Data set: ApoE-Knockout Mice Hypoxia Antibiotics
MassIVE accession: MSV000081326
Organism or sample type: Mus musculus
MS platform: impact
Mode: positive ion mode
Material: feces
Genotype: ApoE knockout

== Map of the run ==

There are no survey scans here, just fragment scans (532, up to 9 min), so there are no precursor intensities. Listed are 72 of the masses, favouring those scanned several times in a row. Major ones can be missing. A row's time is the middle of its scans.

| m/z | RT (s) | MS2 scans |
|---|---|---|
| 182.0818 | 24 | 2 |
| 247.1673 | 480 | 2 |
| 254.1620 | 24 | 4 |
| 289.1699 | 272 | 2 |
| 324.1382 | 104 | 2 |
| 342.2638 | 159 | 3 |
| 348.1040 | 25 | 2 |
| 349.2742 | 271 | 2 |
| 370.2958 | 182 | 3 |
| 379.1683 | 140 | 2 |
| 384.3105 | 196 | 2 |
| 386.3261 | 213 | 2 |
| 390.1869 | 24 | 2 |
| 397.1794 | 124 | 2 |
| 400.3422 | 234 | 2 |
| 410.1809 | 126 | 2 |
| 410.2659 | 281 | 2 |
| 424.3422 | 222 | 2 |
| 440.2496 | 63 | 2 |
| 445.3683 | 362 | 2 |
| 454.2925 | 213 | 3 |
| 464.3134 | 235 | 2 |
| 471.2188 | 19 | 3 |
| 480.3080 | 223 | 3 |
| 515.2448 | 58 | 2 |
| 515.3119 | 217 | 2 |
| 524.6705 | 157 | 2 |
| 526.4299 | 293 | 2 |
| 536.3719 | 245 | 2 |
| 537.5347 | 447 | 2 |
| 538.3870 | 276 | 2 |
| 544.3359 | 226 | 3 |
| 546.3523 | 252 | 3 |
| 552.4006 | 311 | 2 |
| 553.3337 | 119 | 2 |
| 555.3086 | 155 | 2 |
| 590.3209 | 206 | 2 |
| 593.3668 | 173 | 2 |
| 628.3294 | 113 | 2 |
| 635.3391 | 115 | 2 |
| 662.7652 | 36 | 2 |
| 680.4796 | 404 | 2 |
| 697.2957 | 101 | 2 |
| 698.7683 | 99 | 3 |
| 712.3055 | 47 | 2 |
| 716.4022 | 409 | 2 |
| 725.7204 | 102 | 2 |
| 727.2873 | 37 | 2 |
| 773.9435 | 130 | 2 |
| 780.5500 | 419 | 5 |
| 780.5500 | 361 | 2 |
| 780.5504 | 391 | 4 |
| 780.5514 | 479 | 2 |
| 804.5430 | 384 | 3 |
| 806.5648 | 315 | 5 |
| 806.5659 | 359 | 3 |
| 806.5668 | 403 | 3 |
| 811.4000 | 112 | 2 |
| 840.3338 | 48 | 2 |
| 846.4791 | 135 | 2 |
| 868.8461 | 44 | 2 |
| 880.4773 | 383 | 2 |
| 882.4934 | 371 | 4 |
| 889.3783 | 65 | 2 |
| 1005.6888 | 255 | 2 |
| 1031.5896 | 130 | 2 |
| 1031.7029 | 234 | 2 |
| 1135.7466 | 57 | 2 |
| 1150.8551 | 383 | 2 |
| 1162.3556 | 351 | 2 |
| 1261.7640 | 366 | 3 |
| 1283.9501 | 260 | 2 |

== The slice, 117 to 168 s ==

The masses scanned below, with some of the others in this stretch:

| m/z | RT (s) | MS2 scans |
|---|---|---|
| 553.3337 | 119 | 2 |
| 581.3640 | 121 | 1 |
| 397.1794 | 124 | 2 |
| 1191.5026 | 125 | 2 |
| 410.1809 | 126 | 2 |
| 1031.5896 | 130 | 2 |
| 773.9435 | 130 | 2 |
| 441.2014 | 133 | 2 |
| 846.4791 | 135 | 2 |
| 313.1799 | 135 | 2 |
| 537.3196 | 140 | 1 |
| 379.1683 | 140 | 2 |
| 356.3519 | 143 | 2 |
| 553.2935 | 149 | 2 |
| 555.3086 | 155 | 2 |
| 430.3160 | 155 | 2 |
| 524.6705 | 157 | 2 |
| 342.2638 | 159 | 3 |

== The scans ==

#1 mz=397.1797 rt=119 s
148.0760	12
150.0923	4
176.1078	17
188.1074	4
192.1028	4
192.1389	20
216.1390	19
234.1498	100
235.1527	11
Best ion formula, uncertain: C19H29N2O5S+. (p = 0.56).
Annotated peaks:
234.1498 C14H20NO2+
216.1390 C14H18NO+
192.1389 C12H18NO+
192.1028 C11H14NO2+
176.1078 C11H14NO+
148.0760 C9H10NO+

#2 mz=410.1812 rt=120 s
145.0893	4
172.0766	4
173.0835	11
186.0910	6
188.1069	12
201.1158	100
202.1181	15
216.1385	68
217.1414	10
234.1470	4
Best ion formula, uncertain: C20H28NO8+. A better scan would help confirm this. (p = 0.71).
Annotated peaks:
216.1385 C14H18NO+
201.1158 C13H15NO+•
188.1069 C12H14NO+
186.0910 C12H12NO+
173.0835 C11H11NO+•
172.0766 C11H10NO+

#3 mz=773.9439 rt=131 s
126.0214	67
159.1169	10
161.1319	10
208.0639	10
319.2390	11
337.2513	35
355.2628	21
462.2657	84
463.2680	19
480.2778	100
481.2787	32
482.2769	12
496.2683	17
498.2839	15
Small ions: 161.1319 C12H17+, 159.1169 C12H15+. No formula scored well. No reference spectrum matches.

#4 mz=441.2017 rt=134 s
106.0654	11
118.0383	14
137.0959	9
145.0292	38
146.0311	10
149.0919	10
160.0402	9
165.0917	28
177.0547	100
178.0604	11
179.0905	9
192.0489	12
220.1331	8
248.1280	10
[M+H]+ of C24H28N2O6; probably Diferuloyl putrescine, COc1cc(C=CC(=O)NCCCCNC(=O)C=Cc2ccc(O)c(OC)c2)ccc1O or a near isomer. (p = 0.76).
Possible structures for C24H28N2O6 [M+H]+ (probability):
Diferuloyl putrescine, COc1cc(C=CC(=O)NCCCCNC(=O)C=Cc2ccc(O)c(OC)c2)ccc1O, p=47%
COc1cc(C=CC(=O)N(CCCCN)C(=O)C=Cc2ccc(O)c(OC)c2)ccc1O, p=5%
something else, p=48%
Annotated peaks:
248.1280 C14H18NO3+
220.1331 C13H18NO2+
179.0905 C7H15O5+
177.0547 C10H9O3+
165.0917 C10H13O2+
160.0402 C9H6NO2+
149.0919 C5H13N2O3+
145.0292 C9H5O2+
137.0959 C9H13O+
106.0654 C7H8N+

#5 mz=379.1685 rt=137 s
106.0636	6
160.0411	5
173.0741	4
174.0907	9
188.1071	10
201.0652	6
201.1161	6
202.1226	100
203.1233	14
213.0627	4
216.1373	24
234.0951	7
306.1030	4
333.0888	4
C19H27N2O4S+; most likely C19H26N2O4S as [M+H]+. No structure assigned. A better scan would help confirm this. (p = 0.73).
Annotated peaks:
234.0951 C13H16NOS+
216.1373 C14H18NO+
202.1226 C13H16NO+
201.0652 C11H9N2O2+
188.1071 C12H14NO+
174.0907 C11H12NO+
173.0741 C7H13N2OS+

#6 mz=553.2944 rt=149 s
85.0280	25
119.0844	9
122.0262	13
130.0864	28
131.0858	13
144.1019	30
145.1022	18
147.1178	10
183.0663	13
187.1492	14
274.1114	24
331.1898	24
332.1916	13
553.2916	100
Small ions: 144.1019 C7H14NO2+, 131.0858 C10H11+, 130.0864 C6H12NO2+, 85.0280 C4H5O2+. No formula scored well. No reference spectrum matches.

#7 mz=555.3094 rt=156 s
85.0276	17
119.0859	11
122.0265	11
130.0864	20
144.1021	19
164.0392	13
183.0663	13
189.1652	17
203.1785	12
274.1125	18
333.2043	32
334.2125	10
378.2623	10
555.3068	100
Best ion formula, uncertain: C28H47N2O7S+. A better scan would help confirm this. (p = 0.78).
Annotated peaks:
555.3068 precursor
378.2623 C22H36NO4+
334.2125 C20H30O4+•
333.2043 C20H29O4+
274.1125 C15H18N2OS+•
203.1785 C15H23+
144.1021 C7H14NO2+
130.0864 C6H12NO2+
122.0265 C3H8NO2S+
119.0859 C9H11+
85.0276 C4H5O2+

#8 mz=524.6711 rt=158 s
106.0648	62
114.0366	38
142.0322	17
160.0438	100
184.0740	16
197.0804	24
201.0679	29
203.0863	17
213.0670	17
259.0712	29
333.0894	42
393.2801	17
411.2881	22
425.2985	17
Small ions: 106.0648 C7H8N+. No formula scored well. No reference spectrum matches.

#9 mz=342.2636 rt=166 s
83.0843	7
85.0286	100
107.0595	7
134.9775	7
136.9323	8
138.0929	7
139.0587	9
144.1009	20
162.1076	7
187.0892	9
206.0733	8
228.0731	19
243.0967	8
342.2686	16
Best ion formula, uncertain: C19H36NO4+. (p = 0.87).
Annotated peaks:
85.0286 C4H5O2+

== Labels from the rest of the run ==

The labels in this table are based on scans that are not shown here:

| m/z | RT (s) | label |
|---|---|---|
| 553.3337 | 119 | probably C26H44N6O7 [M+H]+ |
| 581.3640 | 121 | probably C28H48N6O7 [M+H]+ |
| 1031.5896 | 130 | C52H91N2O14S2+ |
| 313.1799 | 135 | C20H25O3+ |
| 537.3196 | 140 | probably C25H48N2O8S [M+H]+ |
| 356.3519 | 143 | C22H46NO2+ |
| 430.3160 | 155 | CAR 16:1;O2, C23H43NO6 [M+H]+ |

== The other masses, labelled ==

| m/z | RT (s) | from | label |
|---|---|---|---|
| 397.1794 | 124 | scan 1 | tentatively C19H29N2O5S+ |
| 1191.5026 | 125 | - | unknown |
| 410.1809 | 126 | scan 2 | tentatively C20H28NO8+ |
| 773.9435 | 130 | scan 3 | unknown |
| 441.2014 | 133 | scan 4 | likely Diferuloyl putrescine or an isomer, C24H28N2O6 [M+H]+ |
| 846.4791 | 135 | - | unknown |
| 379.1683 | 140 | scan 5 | probably C19H26N2O4S [M+H]+ |
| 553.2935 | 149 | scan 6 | unknown |
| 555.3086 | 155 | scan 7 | tentatively C28H47N2O7S+ |
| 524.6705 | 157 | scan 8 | unknown |
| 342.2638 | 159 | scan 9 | tentatively C19H36NO4+ |